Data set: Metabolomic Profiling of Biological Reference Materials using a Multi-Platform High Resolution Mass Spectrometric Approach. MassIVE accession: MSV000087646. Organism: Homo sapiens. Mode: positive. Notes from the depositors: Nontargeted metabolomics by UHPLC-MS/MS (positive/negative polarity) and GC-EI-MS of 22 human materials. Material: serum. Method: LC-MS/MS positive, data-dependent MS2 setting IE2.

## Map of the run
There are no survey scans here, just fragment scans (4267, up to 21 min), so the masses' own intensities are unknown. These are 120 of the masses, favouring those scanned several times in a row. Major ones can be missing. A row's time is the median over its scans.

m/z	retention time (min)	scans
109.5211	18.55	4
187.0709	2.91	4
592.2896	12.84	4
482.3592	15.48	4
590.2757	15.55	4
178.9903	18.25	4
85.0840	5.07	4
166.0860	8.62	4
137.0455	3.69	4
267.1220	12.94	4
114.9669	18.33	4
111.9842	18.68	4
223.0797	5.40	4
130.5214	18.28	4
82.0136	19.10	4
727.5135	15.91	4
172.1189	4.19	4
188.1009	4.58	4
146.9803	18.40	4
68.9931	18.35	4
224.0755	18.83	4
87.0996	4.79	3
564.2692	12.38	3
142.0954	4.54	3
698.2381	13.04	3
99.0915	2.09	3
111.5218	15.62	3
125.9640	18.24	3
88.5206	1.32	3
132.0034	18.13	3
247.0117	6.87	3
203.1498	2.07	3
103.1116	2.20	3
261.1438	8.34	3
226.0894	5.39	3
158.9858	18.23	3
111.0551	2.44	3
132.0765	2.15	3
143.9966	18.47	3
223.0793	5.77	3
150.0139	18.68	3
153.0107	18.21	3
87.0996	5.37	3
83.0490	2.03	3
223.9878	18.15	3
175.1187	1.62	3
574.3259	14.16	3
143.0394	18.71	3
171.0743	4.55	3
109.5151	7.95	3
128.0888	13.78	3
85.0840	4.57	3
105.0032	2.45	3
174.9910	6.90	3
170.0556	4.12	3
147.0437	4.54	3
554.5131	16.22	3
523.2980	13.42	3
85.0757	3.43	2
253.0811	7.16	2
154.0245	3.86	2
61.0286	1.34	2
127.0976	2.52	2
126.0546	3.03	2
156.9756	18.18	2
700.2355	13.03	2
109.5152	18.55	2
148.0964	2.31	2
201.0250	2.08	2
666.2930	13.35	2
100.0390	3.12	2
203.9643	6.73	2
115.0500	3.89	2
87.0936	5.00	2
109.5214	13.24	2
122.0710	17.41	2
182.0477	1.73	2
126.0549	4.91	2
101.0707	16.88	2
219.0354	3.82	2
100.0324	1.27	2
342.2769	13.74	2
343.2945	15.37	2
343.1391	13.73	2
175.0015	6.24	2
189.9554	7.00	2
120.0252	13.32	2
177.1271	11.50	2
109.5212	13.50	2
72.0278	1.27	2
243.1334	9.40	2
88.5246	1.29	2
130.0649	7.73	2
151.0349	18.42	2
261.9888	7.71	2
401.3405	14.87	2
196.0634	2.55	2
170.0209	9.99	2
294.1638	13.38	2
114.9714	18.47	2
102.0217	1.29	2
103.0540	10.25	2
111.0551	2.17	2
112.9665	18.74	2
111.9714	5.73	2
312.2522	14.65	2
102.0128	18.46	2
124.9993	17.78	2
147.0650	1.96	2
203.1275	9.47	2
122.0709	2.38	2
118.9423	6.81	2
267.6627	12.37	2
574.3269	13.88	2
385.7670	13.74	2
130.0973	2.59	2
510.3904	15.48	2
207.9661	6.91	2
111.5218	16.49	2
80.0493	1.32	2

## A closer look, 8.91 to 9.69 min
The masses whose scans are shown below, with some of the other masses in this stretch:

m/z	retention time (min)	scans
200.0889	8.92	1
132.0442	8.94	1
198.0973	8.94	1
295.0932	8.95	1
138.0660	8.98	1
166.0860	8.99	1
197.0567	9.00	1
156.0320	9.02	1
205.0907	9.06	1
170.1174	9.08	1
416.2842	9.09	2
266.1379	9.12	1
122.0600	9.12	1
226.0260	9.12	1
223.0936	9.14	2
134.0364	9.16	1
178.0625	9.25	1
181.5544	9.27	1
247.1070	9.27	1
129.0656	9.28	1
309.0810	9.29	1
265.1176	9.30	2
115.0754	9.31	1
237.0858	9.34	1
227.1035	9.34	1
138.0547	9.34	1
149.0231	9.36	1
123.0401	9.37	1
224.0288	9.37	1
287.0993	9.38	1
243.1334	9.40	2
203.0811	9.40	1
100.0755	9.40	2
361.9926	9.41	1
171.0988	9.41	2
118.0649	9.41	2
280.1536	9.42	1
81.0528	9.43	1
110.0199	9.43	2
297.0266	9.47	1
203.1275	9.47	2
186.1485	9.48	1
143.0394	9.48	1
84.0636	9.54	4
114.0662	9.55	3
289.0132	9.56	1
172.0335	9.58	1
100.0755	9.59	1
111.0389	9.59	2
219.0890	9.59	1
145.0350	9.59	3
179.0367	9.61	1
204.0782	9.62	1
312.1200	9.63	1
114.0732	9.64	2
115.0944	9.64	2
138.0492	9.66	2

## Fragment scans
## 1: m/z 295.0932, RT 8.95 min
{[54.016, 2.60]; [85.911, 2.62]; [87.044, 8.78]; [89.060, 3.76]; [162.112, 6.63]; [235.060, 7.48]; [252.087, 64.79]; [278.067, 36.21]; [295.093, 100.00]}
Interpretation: Ion C14H11N6O2+, likely [M+H]+ of C14H10N6O2; structure open.

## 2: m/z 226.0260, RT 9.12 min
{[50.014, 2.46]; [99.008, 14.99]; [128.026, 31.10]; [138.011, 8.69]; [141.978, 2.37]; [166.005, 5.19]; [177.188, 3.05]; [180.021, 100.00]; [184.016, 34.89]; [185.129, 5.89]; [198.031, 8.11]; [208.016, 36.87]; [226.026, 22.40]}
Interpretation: The ion is C10H9ClNO3+.

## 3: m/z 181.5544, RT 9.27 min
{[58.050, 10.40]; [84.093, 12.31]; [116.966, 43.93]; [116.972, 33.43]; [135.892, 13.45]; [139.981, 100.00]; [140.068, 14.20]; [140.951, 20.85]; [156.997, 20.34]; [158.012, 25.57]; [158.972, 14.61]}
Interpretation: Likely inorganic or metal-containing ion.

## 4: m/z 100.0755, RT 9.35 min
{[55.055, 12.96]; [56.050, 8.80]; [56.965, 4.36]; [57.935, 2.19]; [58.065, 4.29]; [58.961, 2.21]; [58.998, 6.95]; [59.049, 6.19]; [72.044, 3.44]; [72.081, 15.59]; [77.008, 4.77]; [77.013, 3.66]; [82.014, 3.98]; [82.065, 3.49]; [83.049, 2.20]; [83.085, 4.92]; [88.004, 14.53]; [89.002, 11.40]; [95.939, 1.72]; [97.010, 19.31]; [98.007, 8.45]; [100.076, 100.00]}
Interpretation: Losses from the precursor: H2O to 82.065, CO to 72.081, C2H2O to 58.065, CH3NO to 55.055. The ion is C5H10NO+.

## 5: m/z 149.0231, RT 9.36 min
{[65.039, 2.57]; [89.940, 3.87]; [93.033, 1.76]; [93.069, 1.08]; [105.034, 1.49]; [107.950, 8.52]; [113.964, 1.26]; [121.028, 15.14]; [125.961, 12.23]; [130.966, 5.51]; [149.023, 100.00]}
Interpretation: Likely inorganic or metal-containing ion.

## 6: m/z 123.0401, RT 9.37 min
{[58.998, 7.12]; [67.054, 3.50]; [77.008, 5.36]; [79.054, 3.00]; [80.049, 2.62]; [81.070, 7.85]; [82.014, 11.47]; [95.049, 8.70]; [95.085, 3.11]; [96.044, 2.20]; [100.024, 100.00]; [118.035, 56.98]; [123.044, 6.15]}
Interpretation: Reads as magnesium adduct ion (MgC4H7N2O+).

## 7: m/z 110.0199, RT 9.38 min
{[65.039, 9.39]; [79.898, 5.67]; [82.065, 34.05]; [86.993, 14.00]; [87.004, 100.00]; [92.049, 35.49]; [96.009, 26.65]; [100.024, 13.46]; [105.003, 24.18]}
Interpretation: Likely inorganic or metal-containing ion. A better scan would help confirm this.

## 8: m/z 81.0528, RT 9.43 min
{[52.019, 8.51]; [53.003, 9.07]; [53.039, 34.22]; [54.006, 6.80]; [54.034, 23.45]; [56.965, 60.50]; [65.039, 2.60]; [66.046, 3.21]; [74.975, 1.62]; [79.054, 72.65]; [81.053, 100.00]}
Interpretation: Formula: undetermined. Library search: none.

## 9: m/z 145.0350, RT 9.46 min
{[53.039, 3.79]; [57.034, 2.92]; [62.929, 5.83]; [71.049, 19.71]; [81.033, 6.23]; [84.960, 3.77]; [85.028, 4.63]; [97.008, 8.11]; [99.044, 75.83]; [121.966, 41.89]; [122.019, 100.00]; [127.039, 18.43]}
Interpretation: Small ions: 99.044 C5H7O2+, 81.033 C5H5O+, 71.049 C4H7O+. Formula: undetermined. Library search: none.

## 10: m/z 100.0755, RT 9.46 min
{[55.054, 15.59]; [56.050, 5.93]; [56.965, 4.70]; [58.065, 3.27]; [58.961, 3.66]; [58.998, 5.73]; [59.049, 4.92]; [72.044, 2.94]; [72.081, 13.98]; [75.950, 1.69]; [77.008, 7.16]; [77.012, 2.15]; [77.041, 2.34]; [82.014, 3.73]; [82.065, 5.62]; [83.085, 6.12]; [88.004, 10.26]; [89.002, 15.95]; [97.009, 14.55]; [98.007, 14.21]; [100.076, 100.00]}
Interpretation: Losses from the precursor: H2O to 82.065, CO to 72.081, C2H2O to 58.065, CH3NO to 55.054. The ion is C5H10NO+.

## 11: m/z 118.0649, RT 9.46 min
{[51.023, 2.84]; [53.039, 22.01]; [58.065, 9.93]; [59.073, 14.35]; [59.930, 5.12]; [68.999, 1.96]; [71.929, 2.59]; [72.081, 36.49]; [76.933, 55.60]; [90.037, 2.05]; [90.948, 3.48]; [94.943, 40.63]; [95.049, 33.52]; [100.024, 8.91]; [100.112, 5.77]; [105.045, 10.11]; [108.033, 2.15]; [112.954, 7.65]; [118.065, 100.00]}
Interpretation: The ion is C8H8N+.

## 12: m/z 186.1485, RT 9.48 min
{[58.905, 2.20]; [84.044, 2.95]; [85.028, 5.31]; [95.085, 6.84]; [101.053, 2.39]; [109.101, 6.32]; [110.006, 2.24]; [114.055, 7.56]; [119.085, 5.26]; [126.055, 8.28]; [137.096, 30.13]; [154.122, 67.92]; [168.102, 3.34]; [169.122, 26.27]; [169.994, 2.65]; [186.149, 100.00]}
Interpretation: The ion is C10H20NO2+. Likely class: Carboxylic acids and derivatives.

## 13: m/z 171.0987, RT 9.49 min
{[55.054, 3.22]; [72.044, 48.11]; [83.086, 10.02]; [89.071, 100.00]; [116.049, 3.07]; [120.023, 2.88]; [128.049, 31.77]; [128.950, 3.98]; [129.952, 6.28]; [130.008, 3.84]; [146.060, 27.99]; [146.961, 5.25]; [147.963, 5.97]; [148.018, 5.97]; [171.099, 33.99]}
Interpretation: Formula: undetermined. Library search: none.

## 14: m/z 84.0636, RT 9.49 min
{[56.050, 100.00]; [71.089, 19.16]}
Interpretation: Ion C4H7N2+, likely [M+H]+ of C4H6N2; structure open. What was isolated is the M+1 isotope of that ion.

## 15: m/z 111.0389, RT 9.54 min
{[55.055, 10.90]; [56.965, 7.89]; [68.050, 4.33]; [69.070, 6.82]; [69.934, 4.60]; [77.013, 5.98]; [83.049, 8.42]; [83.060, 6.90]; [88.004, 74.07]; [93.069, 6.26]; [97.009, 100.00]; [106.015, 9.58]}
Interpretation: Formula: undetermined. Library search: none.

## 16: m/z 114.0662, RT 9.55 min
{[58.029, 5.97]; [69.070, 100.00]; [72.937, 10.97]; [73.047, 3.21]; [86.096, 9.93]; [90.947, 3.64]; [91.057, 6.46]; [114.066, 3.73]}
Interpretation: Tentative composition C4H8N3O+. The call may need more than this one scan. Some main peaks are unassigned, so the spectrum may be mixed.

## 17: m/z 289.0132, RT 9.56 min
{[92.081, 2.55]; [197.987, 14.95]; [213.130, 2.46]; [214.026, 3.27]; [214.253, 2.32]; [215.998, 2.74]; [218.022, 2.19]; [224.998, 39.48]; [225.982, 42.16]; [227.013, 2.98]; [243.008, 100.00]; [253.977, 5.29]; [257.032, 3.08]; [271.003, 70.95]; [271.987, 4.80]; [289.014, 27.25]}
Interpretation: Ion C11H11Cl2N2O3+, likely [M+H]+ of C11H10Cl2N2O3; structure open. Likely class: Indoles and derivatives.

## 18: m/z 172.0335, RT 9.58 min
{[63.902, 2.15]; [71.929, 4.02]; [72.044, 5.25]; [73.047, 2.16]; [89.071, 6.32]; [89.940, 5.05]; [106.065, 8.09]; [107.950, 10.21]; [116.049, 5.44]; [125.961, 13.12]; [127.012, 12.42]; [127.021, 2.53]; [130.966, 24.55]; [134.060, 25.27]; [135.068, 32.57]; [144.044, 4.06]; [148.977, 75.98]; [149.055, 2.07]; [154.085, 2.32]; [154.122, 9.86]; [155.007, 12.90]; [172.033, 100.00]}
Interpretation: Losses from the precursor: NH3 to 155.007, CH3NO to 127.012. Small ions: 72.044 C3H6NO+. Formula: undetermined. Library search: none.

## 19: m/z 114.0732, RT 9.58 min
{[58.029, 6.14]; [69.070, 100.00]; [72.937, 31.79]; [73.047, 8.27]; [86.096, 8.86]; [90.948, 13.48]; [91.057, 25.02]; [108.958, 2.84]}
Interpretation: Formula: undetermined. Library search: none.

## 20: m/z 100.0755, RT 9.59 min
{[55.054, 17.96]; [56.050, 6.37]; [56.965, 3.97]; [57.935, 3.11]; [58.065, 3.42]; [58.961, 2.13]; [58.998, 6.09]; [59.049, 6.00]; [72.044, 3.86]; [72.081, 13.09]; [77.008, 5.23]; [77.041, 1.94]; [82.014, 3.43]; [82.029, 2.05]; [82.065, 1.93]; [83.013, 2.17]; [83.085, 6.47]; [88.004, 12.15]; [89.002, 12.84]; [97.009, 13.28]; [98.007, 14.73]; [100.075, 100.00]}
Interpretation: Losses from the precursor: CO to 72.081, C2H4 to 72.044, C2H2O to 58.065, CH3NO to 55.054. The ion is C5H10NO+.

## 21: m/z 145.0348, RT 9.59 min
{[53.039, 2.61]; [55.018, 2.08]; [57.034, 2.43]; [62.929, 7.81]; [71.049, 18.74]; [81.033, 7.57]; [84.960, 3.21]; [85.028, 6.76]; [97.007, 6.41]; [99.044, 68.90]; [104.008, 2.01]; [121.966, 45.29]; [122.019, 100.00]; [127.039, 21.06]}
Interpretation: Small ions: 99.044 C5H7O2+, 85.028 C4H5O2+. Formula: undetermined. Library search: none.

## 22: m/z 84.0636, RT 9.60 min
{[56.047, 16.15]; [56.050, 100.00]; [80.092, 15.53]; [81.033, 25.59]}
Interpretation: Ion C4H7N2+, likely [M+H]+ of C4H6N2; structure open. What was isolated is the M+1 isotope of that ion.

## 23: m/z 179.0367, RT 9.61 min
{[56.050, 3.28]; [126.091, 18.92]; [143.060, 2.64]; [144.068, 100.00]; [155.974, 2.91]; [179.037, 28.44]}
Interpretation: The ion is C9H8ClN2+.
Ranked candidates for C9H7ClN2 [M+H]+:
5-chloroquinolin-8-amine, Nc1ccc(Cl)c2cccnc12 (0.13)
something else (0.87)

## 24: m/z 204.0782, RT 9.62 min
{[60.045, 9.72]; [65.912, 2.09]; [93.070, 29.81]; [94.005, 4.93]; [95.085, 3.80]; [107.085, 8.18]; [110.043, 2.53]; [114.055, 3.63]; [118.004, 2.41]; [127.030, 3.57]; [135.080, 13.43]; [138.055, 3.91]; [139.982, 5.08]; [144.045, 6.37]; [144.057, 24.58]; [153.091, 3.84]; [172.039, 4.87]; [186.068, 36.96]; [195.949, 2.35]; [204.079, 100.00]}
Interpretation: Losses from the precursor: H2O to 186.068, C2H4O2 to 144.057. Tentative composition C9H15ClNO2+.

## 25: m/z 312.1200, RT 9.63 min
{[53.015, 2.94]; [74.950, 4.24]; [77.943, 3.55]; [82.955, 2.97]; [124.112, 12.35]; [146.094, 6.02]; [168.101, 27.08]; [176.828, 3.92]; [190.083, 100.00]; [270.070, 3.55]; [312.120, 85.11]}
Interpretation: C16H19NO4, seen as [M+Na]+; assigned to Benzoylecgonine, CN1C2CCC1C(C(=O)O)C(OC(=O)c1ccccc1)C2. Likely class: Benzene and substituted derivatives.
Ranked candidates for C16H19NO4 [M+Na]+:
Benzoylecgonine, CN1C2CCC1C(C(=O)O)C(OC(=O)c1ccccc1)C2 (0.92)
something else (0.08)

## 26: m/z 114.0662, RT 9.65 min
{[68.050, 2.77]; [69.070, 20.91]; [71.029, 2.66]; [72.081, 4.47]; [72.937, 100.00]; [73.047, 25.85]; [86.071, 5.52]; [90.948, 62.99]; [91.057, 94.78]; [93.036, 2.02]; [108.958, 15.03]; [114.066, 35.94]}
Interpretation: Tentative composition C4H8N3O+. The call may need more than this one scan. Some main peaks are unassigned, so the spectrum may be mixed.

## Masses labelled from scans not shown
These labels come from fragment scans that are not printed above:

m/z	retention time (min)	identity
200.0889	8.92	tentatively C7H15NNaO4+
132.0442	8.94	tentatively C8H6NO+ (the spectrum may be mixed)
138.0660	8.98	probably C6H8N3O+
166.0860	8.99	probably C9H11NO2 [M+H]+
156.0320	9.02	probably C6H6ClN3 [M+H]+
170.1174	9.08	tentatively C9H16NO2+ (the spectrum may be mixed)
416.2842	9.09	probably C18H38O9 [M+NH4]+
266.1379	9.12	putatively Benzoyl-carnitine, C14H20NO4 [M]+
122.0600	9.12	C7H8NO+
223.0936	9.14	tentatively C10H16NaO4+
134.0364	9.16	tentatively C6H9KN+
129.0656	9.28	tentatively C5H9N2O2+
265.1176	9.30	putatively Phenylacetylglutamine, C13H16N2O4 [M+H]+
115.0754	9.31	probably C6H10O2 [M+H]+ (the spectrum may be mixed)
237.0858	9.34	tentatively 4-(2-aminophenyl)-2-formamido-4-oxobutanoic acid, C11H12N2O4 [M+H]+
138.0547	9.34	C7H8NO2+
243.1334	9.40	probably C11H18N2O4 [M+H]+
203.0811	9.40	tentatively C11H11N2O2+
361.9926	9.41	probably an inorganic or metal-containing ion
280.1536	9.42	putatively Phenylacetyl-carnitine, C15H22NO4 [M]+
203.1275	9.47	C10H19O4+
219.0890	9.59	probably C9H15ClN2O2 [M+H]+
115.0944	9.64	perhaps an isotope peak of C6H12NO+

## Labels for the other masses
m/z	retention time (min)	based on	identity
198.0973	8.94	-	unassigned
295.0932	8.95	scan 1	probably C14H10N6O2 [M+H]+
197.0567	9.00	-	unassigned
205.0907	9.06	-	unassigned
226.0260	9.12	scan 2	C10H9ClNO3+
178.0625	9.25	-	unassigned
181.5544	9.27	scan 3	probably an inorganic or metal-containing ion
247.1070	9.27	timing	probably [M+H-H2O]+ of the molecule that gives 265.1176 (putatively Phenylacetylglutamine)
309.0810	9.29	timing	probably [M+2Na-H]+ of the molecule that gives 265.1176 (putatively Phenylacetylglutamine)
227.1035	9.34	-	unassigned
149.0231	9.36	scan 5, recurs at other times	probably an inorganic or metal-containing ion (perhaps background, or a peak's tail)
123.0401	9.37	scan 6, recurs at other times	probably a magnesium adduct ion (perhaps background, or a peak's tail)
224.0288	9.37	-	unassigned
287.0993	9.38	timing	probably [M+Na]+ of the molecule that gives 265.1176 (putatively Phenylacetylglutamine)
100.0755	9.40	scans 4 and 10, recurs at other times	probably C5H10NO+ (perhaps background, or a peak's tail)
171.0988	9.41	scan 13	unassigned
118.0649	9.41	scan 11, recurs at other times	probably C8H8N+ (perhaps background, or a peak's tail)
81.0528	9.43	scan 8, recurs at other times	unassigned (perhaps background, or a peak's tail)
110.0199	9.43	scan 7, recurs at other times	probably an inorganic or metal-containing ion (perhaps background, or a peak's tail)
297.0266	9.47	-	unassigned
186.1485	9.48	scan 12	C10H20NO2+
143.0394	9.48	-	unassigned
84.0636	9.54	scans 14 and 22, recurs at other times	perhaps an isotope peak of C4H7N2+ (perhaps background, or a peak's tail)
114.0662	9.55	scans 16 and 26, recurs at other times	tentatively C4H8N3O+ (the spectrum may be mixed) (perhaps background, or a peak's tail)
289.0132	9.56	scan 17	probably C11H10Cl2N2O3 [M+H]+
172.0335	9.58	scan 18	unassigned
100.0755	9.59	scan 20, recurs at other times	probably C5H10NO+ (perhaps background, or a peak's tail)
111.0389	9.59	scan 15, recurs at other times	unassigned (perhaps background, or a peak's tail)
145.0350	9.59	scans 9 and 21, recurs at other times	unassigned (perhaps background, or a peak's tail)
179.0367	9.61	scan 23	C9H8ClN2+
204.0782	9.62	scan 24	tentatively C9H15ClNO2+
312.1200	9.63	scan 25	Benzoylecgonine, C16H19NO4 [M+Na]+
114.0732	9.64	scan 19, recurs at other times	unassigned (perhaps background, or a peak's tail)
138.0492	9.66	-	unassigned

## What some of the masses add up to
- At 9.30 min, 4 masses probably come from one molecule, putatively Phenylacetylglutamine (C13H16N2O4): 265.1176 [M+H]+, 287.0993 [M+Na]+, 247.1070 [M+H-H2O]+ and 309.0810 [M+2Na-H]+.